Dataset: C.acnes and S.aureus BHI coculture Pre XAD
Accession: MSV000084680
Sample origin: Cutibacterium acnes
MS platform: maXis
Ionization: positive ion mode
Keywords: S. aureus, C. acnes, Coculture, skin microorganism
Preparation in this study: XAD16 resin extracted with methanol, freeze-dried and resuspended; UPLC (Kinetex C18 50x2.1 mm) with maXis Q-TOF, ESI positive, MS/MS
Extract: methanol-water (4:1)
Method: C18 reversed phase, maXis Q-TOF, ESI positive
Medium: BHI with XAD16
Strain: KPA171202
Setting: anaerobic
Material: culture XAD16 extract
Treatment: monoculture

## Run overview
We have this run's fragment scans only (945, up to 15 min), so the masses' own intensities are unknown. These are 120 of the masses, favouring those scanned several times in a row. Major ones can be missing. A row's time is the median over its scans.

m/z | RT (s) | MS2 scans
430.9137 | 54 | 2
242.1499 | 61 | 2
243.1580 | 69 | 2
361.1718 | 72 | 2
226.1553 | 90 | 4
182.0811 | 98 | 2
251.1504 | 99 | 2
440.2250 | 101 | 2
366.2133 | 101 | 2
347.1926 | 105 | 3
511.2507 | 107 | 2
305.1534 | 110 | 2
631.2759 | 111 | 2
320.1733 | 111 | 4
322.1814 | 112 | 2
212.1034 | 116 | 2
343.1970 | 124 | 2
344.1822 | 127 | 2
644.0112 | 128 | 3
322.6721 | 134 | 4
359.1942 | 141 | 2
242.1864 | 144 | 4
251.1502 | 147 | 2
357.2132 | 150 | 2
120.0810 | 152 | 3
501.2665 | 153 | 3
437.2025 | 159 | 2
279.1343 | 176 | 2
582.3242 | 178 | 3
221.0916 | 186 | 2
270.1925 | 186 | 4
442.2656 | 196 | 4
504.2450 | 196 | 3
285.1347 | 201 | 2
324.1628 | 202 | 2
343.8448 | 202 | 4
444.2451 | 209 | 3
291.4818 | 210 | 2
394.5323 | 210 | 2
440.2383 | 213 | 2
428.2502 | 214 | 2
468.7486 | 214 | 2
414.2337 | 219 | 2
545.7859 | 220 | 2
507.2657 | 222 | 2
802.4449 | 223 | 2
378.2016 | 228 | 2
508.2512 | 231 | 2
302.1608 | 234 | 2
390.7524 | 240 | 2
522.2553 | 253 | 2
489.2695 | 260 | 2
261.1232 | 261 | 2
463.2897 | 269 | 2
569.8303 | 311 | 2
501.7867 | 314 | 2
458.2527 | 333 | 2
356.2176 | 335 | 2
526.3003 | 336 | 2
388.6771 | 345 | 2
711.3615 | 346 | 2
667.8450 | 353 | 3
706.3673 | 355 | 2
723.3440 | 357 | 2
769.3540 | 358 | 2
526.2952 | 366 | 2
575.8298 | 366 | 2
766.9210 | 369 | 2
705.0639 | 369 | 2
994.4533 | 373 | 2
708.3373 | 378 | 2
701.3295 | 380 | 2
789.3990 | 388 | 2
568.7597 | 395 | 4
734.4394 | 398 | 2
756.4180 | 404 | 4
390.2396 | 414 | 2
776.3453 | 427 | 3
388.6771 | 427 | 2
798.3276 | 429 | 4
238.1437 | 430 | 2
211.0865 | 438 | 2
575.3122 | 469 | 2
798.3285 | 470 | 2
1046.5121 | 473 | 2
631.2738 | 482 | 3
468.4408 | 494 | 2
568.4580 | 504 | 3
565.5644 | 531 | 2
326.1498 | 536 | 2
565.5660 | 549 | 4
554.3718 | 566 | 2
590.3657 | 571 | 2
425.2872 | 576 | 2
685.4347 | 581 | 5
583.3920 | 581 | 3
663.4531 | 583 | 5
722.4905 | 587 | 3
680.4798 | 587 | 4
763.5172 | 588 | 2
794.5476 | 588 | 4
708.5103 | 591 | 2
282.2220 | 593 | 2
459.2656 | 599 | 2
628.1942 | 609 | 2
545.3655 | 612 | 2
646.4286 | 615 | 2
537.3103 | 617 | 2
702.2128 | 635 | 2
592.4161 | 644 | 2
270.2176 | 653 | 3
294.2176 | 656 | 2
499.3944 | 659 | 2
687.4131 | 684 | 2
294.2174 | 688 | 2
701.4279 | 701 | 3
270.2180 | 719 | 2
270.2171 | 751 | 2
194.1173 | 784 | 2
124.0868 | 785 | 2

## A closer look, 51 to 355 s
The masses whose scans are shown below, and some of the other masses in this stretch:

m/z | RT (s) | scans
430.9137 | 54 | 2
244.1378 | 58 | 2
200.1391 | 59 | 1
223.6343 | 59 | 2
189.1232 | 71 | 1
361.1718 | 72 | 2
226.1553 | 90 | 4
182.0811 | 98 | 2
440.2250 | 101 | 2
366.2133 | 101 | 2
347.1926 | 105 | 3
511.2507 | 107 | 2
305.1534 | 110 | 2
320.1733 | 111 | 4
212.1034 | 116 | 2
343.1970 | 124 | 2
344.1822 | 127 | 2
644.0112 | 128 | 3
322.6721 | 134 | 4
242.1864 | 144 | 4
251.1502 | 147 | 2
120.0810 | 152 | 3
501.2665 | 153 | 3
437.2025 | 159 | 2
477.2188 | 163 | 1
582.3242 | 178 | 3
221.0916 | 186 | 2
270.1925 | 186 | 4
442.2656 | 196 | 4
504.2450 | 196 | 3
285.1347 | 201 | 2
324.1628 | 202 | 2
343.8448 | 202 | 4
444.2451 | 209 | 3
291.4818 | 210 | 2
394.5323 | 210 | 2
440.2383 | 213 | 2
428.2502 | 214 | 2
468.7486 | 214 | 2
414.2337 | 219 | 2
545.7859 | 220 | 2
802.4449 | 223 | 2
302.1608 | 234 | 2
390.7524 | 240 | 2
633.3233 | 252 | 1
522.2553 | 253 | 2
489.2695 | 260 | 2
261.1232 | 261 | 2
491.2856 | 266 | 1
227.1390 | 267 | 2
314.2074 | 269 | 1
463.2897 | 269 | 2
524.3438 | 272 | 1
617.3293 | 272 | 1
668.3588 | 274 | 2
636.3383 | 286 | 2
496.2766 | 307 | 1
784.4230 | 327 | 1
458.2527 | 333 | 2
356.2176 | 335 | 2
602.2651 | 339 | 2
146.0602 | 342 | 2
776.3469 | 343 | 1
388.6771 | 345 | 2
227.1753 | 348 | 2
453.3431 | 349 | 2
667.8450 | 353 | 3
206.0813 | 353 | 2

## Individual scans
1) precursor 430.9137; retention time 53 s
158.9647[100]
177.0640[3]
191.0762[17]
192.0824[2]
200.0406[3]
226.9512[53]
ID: Reads as salt cluster ion. Estimated probability 0.95.

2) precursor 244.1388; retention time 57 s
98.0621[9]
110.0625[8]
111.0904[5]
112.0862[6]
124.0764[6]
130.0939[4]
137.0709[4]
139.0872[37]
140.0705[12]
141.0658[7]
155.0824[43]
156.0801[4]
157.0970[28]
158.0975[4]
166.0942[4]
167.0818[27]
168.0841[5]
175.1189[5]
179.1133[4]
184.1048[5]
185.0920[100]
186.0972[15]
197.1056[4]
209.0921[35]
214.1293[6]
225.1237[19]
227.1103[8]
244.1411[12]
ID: Small ions: 141.0658 C6H9N2O2+, 124.0764 C7H10NO+, 112.0862 C5H10N3+. Tentative formulas, best first: C9H18N5O3+, score 0.24.

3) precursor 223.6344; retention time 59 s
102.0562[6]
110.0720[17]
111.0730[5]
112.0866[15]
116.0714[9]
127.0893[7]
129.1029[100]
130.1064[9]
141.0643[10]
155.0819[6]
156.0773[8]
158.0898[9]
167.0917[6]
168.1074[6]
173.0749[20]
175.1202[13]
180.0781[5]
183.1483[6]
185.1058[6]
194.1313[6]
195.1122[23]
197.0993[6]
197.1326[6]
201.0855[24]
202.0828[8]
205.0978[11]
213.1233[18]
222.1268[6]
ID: No confident match or formula.

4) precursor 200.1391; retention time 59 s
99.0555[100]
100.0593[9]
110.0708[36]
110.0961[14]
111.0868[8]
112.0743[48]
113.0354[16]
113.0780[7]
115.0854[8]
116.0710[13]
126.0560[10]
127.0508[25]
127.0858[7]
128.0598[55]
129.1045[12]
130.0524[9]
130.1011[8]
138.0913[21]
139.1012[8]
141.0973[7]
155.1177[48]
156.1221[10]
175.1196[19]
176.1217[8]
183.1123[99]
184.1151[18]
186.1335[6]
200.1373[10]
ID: Ion formula C9H18N3O2+; adduct and structure open. Estimated probability 0.98.
Peak assignments: 99.0555 C4H7N2O+ | 110.0708 C5H8N3+ | 110.0961 C7H12N+ | 113.0354 C4H5N2O2+ | 116.0710 C5H10NO2+ | 127.0508 C5H7N2O2+ | 127.0858 C6H11N2O+ | 138.0913 C8H12NO+ | 155.1177 C8H15N2O+ | 183.1123 C9H15N2O2+ | 200.1373 C9H18N3O2+ (precursor)
Ranked candidates for C9H17N3O2 [M+H]+: 3-(4-aminobutyl)-6-methylpiperazine-2,5-dione, CC1NC(=O)C(CCCCN)NC1=O, p=0.39 | other, p=0.61

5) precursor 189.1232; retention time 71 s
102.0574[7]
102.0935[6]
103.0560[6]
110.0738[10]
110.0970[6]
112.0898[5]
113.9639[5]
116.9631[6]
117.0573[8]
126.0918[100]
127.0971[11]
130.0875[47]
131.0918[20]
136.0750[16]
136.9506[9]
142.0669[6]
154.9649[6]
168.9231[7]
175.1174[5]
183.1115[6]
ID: Ion C8H17N2O3+, likely [M+H]+ of C8H16N2O3; structure open. Estimated probability 0.91. Likely class: Carboxylic acids and derivatives.
Peak assignments: 110.0970 C7H12N+ | 126.0918 C7H12NO+ | 136.0750 C8H10NO+
Ranked candidates for C8H16N2O3 [M+H]+: N-alpha-acetyllysine, CC(=O)NC(CCCCN)C(=O)O, p=0.19 | other, p=0.81

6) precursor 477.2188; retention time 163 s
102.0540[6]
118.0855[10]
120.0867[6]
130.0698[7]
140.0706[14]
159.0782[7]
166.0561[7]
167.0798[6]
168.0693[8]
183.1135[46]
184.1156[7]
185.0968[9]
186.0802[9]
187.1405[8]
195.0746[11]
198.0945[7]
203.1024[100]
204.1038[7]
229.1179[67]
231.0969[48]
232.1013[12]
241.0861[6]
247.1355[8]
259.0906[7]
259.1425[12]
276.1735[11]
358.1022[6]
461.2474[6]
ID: Ion C19H33N4O10+, likely [M+H]+ of C19H32N4O10; structure open. Estimated probability 0.95.
Peak assignments: 118.0855 C5H12NO2+ | 140.0706 C7H10NO2+ | 183.1135 C9H15N2O2+ | 185.0968 C13H13O+ | 203.1024 C8H15N2O4+ | 229.1179 C10H17N2O4+ | 231.0969 C9H15N2O5+ | 241.0861 C15H13O3+ | 276.1735 C17H24O3+•
Ranked candidates for C19H32N4O10 [M+H]+: CC(C)C(NC(=O)C(CCC(=O)O)NC(=O)C(CCC(=O)O)NC(=O)C(N)C(C)O)C(=O)O (in silico), p=0.14 | other, p=0.86

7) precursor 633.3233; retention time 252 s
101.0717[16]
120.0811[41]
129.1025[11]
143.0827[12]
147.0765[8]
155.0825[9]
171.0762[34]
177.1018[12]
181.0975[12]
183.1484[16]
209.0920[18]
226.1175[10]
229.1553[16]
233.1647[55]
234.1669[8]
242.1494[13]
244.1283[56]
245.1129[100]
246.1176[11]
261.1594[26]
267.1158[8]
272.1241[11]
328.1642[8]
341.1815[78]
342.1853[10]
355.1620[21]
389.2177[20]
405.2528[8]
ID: Ion C30H45N6O9+, likely [M+H]+ of C30H44N6O9; structure open. Estimated probability 0.92. Likely class: Polypeptides.
Peak assignments: 101.0717 C4H9N2O+ | 120.0811 C8H10N+ | 129.1025 C6H13N2O+ | 147.0765 C5H11N2O3+ | 171.0762 C7H11N2O3+ | 177.1018 C10H13N2O+ | 181.0975 C9H13N2O2+ | 183.1484 C10H19N2O+ | 209.0920 C10H13N2O3+ | 229.1553 C11H21N2O3+ | 233.1647 C14H21N2O+ | 242.1494 C11H20N3O3+ | 244.1283 C10H18N3O4+ | 245.1129 C10H17N2O5+ | 261.1594 C15H21N2O2+ | 267.1158 C21H15+ | 272.1241 C11H18N3O5+ | 355.1620 C15H23N4O6+ | 405.2528 C26H33N2O2+
Ranked candidates for C30H44N6O9 [M+H]+: CC(C)CC(NC(=O)C(N)Cc1ccccc1)C(=O)NC(CCC(N)=O)C(=O)N1CCCC1C(=O)NC(CCC(=O)O)C(=O)O (in silico), p=0.10 | CCC(C)C(NC(=O)C(N)Cc1ccccc1)C(=O)NC(CCC(N)=O)C(=O)N1CCCC1C(=O)NC(CCC(=O)O)C(=O)O (in silico), p=0.03 | other, p=0.87

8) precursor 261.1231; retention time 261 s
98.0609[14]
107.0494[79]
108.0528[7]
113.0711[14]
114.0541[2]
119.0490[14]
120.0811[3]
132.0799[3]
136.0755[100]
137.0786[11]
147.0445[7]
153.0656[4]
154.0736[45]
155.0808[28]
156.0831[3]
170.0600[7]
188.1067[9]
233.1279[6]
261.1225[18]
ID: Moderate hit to cyclo(tyrosyl-prolyl), O=C1C(Cc2ccc(O)cc2)N=C(O)C2CCCN12; C14H16N2O3 as [M+H]+. The formula is firmer than the structure.
Peak assignments: 98.0609 C5H8NO+ | 107.0494 C7H7O+ | 113.0711 C5H9N2O+ | 114.0541 C5H8NO2+ | 119.0490 C8H7O+ | 136.0755 C8H10NO+ | 147.0445 C9H7O2+ | 153.0656 C7H9N2O2+ | 154.0736 C7H10N2O2+• | 155.0808 C7H11N2O2+ | 188.1067 C12H14NO+ | 233.1279 C13H17N2O2+ | 261.1225 C14H17N2O3+ (precursor)

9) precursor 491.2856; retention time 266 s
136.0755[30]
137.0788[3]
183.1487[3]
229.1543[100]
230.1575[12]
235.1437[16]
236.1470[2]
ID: Ion formula C25H39N4O6+; adduct and structure open. Estimated probability 0.99. Likely class: Carboxylic acids and derivatives.
Peak assignments: 136.0755 C8H10NO+ | 229.1543 C11H21N2O3+ | 235.1437 C13H19N2O2+

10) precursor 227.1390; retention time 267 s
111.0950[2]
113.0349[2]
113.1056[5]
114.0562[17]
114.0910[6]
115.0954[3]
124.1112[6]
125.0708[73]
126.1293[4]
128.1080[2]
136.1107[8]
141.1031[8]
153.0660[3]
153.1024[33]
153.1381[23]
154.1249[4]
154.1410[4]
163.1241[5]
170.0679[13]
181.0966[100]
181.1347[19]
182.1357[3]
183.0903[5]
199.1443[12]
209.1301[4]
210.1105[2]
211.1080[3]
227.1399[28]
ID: Ion formula C11H19N2O3+; adduct and structure open. Estimated probability 1.00. Likely class: Carboxylic acids and derivatives.
Peak assignments: 114.0910 C6H12NO+ | 124.1112 C8H14N+ | 125.0708 C6H9N2O+ | 141.1031 C7H13N2O+ | 153.1024 C8H13N2O+ | 153.1381 C9H17N2+ | 170.0679 C7H10N2O3+• | 181.0966 C9H13N2O2+ | 181.1347 C10H17N2O+ | 199.1443 C10H19N2O2+ | 227.1399 C11H19N2O3+ (precursor)

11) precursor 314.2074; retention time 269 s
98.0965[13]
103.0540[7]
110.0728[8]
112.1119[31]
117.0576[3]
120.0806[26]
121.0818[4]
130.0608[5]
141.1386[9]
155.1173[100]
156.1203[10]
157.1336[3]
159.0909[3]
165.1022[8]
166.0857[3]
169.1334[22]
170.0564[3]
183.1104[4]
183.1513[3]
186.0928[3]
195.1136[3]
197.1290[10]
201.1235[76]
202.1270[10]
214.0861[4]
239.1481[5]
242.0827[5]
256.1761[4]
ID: Ion formula C15H28N3O4+; adduct and structure open. Estimated probability 0.99. Likely class: Carboxylic acids and derivatives.
Peak assignments: 98.0965 C6H12N+ | 103.0540 C8H7+ | 112.1119 C7H14N+ | 120.0806 C8H10N+ | 130.0608 C4H8N3O2+ | 141.1386 C8H17N2+ | 155.1173 C8H15N2O+ | 165.1022 C9H13N2O+ | 169.1334 C9H17N2O+ | 197.1290 C10H17N2O2+ | 201.1235 C9H17N2O3+

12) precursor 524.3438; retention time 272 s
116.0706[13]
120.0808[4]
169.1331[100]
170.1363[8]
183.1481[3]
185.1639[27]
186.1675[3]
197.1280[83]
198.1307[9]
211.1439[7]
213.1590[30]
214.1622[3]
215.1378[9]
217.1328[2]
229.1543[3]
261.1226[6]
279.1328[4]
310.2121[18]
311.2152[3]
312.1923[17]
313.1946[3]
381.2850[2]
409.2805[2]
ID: Ion C26H46N5O6+, likely [M+H]+ of C26H45N5O6; structure open. Estimated probability 1.00. Likely class: Polypeptides.
Peak assignments: 116.0706 C5H10NO2+ | 169.1331 C9H17N2O+ | 185.1639 C10H21N2O+ | 197.1280 C10H17N2O2+ | 211.1439 C11H19N2O2+ | 213.1590 C11H21N2O2+ | 261.1226 C14H17N2O3+ | 310.2121 C16H28N3O3+ | 312.1923 C15H26N3O4+
Ranked candidates for C26H45N5O6 [M+H]+: CC(C)CC(NC(=O)C(N)C(C)C)C(=O)N1CCCC1C(=O)NC(C(=O)N1CCCC1C(=O)O)C(C)C, p=0.45 | CCC(C)C(NC(=O)C(N)C(C)C)C(=O)N1CCCC1C(=O)NC(C(=O)N1CCCC1C(=O)O)C(C)C (in silico), p=0.05 | other, p=0.50

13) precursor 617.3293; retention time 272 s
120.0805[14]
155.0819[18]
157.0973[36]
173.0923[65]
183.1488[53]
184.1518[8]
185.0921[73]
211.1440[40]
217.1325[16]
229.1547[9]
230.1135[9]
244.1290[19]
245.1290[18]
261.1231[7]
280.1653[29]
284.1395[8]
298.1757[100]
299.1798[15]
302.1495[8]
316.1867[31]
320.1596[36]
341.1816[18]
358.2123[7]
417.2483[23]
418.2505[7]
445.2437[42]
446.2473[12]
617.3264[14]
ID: Ion formula C30H45N6O8+; adduct and structure open. Estimated probability 0.98. Likely class: Polypeptides.
Peak assignments: 120.0805 C8H10N+ | 155.0819 C7H11N2O2+ | 157.0973 C7H13N2O2+ | 173.0923 C7H13N2O3+ | 183.1488 C10H19N2O+ | 185.0921 C8H13N2O3+ | 211.1440 C11H19N2O2+ | 229.1547 C11H21N2O3+ | 230.1135 C9H16N3O4+ | 244.1290 C10H18N3O4+ | 245.1290 C14H17N2O2+ | 261.1231 C14H17N2O3+ | 280.1653 C14H22N3O3+ | 284.1395 C16H18N3O2+ | 298.1757 C14H24N3O4+ | 302.1495 C16H20N3O3+ | 316.1867 C14H26N3O5+ | 320.1596 C16H22N3O4+ | 341.1816 C15H25N4O5+ | 358.2123 C20H28N3O3+ | 445.2437 C23H33N4O5+ | 617.3264 C30H45N6O8+ (precursor)

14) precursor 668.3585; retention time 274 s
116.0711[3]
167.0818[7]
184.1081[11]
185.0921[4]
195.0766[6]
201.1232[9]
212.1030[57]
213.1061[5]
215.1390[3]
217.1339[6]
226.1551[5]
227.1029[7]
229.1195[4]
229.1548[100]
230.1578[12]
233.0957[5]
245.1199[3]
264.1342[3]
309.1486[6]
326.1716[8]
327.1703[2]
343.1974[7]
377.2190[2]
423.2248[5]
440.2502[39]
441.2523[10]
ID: Ion C30H50N7O10+, likely [M+H]+ of C30H49N7O10; structure open. Estimated probability 0.99. Likely class: Peptidomimetics.
Peak assignments: 167.0818 C8H11N2O2+ | 184.1081 C8H14N3O2+ | 185.0921 C8H13N2O3+ | 195.0766 C9H11N2O3+ | 201.1232 C9H17N2O3+ | 212.1030 C9H14N3O3+ | 217.1339 C13H17N2O+ | 226.1551 C11H20N3O2+ | 229.1548 C11H21N2O3+ | 233.0957 C17H13O+ | 309.1486 C20H21O3+

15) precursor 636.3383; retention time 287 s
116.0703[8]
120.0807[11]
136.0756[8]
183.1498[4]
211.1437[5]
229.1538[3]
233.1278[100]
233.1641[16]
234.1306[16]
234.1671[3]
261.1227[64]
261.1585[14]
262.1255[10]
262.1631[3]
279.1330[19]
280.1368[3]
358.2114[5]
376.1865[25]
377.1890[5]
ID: Ion C34H46N5O7+, likely [M+H]+ of C34H45N5O7; structure open. Estimated probability 1.00.
Peak assignments: 116.0703 C5H10NO2+ | 120.0807 C8H10N+ | 136.0756 C8H10NO+ | 183.1498 C10H19N2O+ | 211.1437 C11H19N2O2+ | 233.1278 C13H17N2O2+ | 233.1641 C14H21N2O+ | 261.1227 C14H17N2O3+ | 279.1330 C14H19N2O4+ | 358.2114 C20H28N3O3+ | 376.1865 C19H26N3O5+
Ranked candidates for C34H45N5O7 [M+H]+: CCC(C)C(NC(=O)C(N)Cc1ccccc1)C(=O)N1CCCC1C(=O)NC(Cc1ccc(O)cc1)C(=O)N1CCCC1C(=O)O (in silico), p=0.07 | CC(C)CC(NC(=O)C(N)Cc1ccccc1)C(=O)N1CCCC1C(=O)NC(Cc1ccc(O)cc1)C(=O)N1CCCC1C(=O)O (in silico), p=0.05 | other, p=0.88

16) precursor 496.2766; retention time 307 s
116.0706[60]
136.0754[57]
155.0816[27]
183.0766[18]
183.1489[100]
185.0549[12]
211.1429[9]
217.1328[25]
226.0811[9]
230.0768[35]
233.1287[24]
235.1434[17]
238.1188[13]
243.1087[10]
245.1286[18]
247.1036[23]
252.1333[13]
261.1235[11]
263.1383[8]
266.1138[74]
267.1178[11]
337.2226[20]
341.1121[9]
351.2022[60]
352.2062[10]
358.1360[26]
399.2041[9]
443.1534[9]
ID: Ion C23H38N5O7+, likely [M+H]+ of C23H37N5O7; structure open. Estimated probability 0.98. Likely class: Polypeptides.
Peak assignments: 116.0706 C5H10NO2+ | 136.0754 C8H10NO+ | 155.0816 C7H11N2O2+ | 183.0766 C8H11N2O3+ | 183.1489 C10H19N2O+ | 185.0549 C7H9N2O4+ | 217.1328 C13H17N2O+ | 226.0811 C9H12N3O4+ | 230.0768 C8H12N3O5+ | 233.1287 C13H17N2O2+ | 235.1434 C13H19N2O2+ | 238.1188 C11H16N3O3+ | 243.1087 C9H15N4O4+ | 245.1286 C14H17N2O2+ | 247.1036 C8H15N4O5+ | 252.1333 C12H18N3O3+ | 261.1235 C14H17N2O3+ | 263.1383 C14H19N2O3+ | 266.1138 C12H16N3O4+ | 351.2022 C17H27N4O4+ | 358.1360 C13H20N5O7+ | 399.2041 C21H27N4O4+
Ranked candidates for C23H37N5O7 [M+H]+: CCC(C)C(NC(=O)C1CCCN1C(=O)CNC(=O)C1CCC(=O)N1)C(=O)NC(C(=O)O)C(C)C (in silico), p=0.08 | CC(C)CC(NC(=O)C1CCCN1C(=O)CNC(=O)C1CCC(=O)N1)C(=O)NC(C(=O)O)C(C)C (in silico), p=0.05 | other, p=0.87

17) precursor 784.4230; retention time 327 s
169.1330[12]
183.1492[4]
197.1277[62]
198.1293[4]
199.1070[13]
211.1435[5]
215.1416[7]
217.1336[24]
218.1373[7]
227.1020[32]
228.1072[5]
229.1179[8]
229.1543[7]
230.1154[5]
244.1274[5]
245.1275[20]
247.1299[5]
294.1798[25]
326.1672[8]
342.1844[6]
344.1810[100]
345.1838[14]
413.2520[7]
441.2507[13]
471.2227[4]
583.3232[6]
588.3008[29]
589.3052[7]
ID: Ion C39H58N7O10+, likely [M+H]+ of C39H57N7O10; structure open. Estimated probability 0.98. Likely class: Carboxylic acids and derivatives.
Peak assignments: 169.1330 C9H17N2O+ | 183.1492 C10H19N2O+ | 197.1277 C10H17N2O2+ | 199.1070 C9H15N2O3+ | 211.1435 C11H19N2O2+ | 217.1336 C13H17N2O+ | 227.1020 C10H15N2O4+ | 229.1179 C10H17N2O4+ | 229.1543 C11H21N2O3+ | 230.1154 C10H12N7+ | 245.1275 C14H17N2O2+ | 326.1672 C10H24N5O7+ | 342.1844 C24H24NO+
Ranked candidates for C39H57N7O10 [M+H]+: CC(C)C(NC(=O)C(CCC(=O)O)NC(=O)C1CCCN1C(=O)C(Cc1ccccc1)NC(=O)C1CCCN1C(=O)C(NC(=O)C1CCCN1)C(C)C)C(=O)O (in silico), p=0.07 | CC(C)C(N)C(=O)N1CCCC1C(=O)N1CCCC1C(=O)NC(Cc1ccccc1)C(=O)N1CCCC1C(=O)NC(CCC(=O)O)C(=O)NC(C(=O)O)C(C)C (in silico), p=0.04 | other, p=0.89

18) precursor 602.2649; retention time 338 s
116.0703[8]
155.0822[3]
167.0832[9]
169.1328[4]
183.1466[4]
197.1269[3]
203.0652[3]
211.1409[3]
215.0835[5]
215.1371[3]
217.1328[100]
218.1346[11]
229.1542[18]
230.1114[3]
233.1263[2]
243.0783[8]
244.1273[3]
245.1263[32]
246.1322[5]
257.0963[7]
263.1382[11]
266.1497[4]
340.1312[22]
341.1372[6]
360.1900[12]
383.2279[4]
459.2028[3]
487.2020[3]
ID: Ion C29H40N5O7S+, likely [M+H]+ of C29H39N5O7S; structure open. Estimated probability 0.95.
Peak assignments: 116.0703 C5H10NO2+ | 169.1328 C9H17N2O+ | 217.1328 C13H17N2O+ | 229.1542 C11H21N2O3+ | 263.1382 C14H19N2O3+
Ranked candidates for C29H39N5O7S [M+H]+: CSCCC(NC(=O)C1CCC(=O)N1)C(=O)N1CCCC1C(=O)NC(Cc1ccccc1)C(=O)N1CCCC1C(=O)O (in silico), p=0.22 | other, p=0.78

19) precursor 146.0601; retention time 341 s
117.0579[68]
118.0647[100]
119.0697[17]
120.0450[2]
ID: Ion formula C9H8NO+; adduct and structure open. Estimated probability 1.00.
Peak assignments: 117.0579 C8H7N+• | 118.0647 C8H8N+

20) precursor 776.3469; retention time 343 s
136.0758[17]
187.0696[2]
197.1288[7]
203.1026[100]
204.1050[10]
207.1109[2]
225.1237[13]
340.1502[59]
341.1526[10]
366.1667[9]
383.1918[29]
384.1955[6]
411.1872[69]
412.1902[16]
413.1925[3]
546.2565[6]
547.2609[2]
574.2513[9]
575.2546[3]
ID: Ion C35H50N7O13+, likely [M+H]+ of C35H49N7O13; structure open. Estimated probability 0.96. Likely class: Polypeptides.
Peak assignments: 136.0758 C8H10NO+ | 197.1288 C10H17N2O2+ | 203.1026 C8H15N2O4+ | 225.1237 C11H17N2O3+
Ranked candidates for C35H49N7O13 [M+H]+: CC(C)CC(NC(=O)C1CCC(=O)N1)C(=O)NC(CC(=O)O)C(=O)NC(C)C(=O)NC(Cc1ccc(O)cc1)C(=O)N1CCCC1C(=O)NC(CO)C(=O)O (in silico), p=0.10 | other, p=0.90

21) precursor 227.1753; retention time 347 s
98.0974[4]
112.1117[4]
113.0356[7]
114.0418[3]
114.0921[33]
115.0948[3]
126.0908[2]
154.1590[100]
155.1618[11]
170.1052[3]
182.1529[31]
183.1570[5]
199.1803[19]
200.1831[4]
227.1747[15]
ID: Ion C12H23N2O2+, likely [M+H]+ of C12H22N2O2; structure open. Estimated probability 0.98. Likely class: Carboxylic acids and derivatives.
Peak assignments: 114.0921 C6H12NO+ | 154.1590 C10H20N+ | 182.1529 C11H20NO+ | 199.1803 C11H23N2O+ | 227.1747 C12H23N2O2+ (precursor)
Ranked candidates for C12H22N2O2 [M+H]+: Cyclo(L-leucyl-leucyl), CC(C)CC1NC(=O)C(CC(C)C)NC1=O, p=0.49 | Cyclo-(Leu-Ile), CCC(C)C1N=C(O)C(CC(C)C)N=C1O, p=0.06 | cyclo(L-isoleucyl-isoleucyl), CCC(C)C1NC(=O)C(C(C)CC)NC1=O, p=0.05 | other, p=0.40

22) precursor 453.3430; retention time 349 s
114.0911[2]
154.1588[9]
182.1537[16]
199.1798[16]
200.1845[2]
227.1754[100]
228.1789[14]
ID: Comes out with scan 21, and together they fit one molecule, C12H22N2O2, as [M+H]+ there and [2M+H]+ here. That would make the ion C24H45N4O4+.
Peak assignments: 154.1588 C10H20N+ | 182.1537 C11H20NO+ | 199.1798 C11H23N2O+ | 227.1754 C12H23N2O2+

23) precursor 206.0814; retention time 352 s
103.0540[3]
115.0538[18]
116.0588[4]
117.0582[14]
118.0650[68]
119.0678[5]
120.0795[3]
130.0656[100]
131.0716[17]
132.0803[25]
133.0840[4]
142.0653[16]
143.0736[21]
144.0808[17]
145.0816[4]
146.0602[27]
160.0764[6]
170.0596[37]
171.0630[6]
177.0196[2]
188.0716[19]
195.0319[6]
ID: Putatively Indolelactic acid (C11H11NO3, [M+H]+): O=C(O)C(O)Cc1c[nH]c2ccccc12. Belongs to Organoheterocyclic compounds > Indoles and derivatives.
Peak assignments: 103.0540 C8H7+ | 115.0538 C9H7+ | 117.0582 C8H7N+• | 118.0650 C8H8N+ from *c1c[nH]c2ccccc12 | 130.0656 C9H8N+ indolylmethyl (quinolinium) | 132.0803 C9H10N+ from *Cc1c[nH]c2ccccc12 | 142.0653 C10H8N+ | 143.0736 C10H9N+• | 144.0808 C10H10N+ | 146.0602 C9H8NO+ | 160.0764 C10H10NO+ | 170.0596 C11H8NO+ | 188.0716 C11H10NO2+

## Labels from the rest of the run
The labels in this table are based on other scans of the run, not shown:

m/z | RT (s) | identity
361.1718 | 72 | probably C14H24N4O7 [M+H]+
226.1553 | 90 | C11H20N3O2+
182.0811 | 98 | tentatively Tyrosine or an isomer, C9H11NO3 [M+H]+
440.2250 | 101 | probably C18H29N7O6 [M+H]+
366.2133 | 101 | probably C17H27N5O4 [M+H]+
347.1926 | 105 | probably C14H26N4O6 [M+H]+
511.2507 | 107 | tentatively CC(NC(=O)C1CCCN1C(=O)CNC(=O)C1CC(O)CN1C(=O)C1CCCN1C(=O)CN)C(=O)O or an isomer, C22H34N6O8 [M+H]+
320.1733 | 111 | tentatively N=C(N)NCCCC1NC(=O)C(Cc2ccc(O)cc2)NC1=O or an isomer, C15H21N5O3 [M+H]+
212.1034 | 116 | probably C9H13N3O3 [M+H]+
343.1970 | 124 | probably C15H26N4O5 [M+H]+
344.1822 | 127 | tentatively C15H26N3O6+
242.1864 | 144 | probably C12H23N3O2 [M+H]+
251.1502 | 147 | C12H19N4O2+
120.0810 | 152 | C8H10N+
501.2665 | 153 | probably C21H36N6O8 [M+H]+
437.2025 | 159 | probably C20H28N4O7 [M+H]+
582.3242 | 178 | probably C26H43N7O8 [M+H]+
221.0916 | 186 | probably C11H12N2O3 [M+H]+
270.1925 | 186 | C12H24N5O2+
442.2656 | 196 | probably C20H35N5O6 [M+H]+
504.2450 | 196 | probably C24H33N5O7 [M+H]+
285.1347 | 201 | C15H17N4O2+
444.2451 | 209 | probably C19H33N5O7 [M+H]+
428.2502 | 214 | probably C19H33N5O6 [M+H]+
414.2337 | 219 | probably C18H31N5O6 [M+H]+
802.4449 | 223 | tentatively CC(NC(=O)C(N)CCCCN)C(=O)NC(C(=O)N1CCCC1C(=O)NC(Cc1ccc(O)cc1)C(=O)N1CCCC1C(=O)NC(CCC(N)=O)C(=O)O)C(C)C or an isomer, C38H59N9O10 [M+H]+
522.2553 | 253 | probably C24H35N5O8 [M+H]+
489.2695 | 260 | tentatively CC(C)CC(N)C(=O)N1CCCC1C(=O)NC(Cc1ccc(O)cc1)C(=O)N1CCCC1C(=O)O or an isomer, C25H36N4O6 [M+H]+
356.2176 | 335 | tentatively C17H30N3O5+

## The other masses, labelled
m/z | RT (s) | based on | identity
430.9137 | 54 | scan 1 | probably a salt cluster ion
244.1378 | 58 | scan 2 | unlabelled
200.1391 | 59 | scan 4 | C9H18N3O2+
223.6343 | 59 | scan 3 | unlabelled
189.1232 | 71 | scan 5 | probably C8H16N2O3 [M+H]+
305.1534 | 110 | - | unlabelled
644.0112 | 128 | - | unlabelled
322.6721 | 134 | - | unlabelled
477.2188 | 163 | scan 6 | probably C19H32N4O10 [M+H]+
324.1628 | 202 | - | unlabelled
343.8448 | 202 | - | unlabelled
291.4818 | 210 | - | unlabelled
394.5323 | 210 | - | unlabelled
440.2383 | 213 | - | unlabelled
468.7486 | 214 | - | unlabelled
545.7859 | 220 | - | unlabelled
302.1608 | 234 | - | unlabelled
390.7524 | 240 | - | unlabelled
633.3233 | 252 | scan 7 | probably C30H44N6O9 [M+H]+
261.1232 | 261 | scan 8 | tentatively cyclo(tyrosyl-prolyl) or an isomer, C14H16N2O3 [M+H]+
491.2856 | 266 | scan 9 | C25H39N4O6+
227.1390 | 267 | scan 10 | C11H19N2O3+
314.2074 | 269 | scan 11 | C15H28N3O4+
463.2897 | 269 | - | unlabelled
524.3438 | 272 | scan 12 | probably C26H45N5O6 [M+H]+
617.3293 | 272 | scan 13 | C30H45N6O8+
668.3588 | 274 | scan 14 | probably C30H49N7O10 [M+H]+
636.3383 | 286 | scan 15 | probably C34H45N5O7 [M+H]+
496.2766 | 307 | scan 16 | probably C23H37N5O7 [M+H]+
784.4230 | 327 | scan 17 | probably C39H57N7O10 [M+H]+
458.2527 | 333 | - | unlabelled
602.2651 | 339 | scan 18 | probably C29H39N5O7S [M+H]+
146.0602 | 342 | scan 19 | C9H8NO+
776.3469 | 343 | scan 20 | probably C35H49N7O13 [M+H]+
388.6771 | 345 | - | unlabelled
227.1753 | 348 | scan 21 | probably C12H22N2O2 [M+H]+
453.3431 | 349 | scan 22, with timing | probably [2M+H]+ of the molecule that gives 227.1753 (C12H22N2O2)
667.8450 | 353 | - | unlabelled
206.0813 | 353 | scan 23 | putatively Indolelactic acid, C11H11NO3 [M+H]+

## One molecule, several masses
- At 348 s, 2 masses probably come from one molecule, C12H22N2O2: 227.1753 [M+H]+ and 453.3431 [2M+H]+.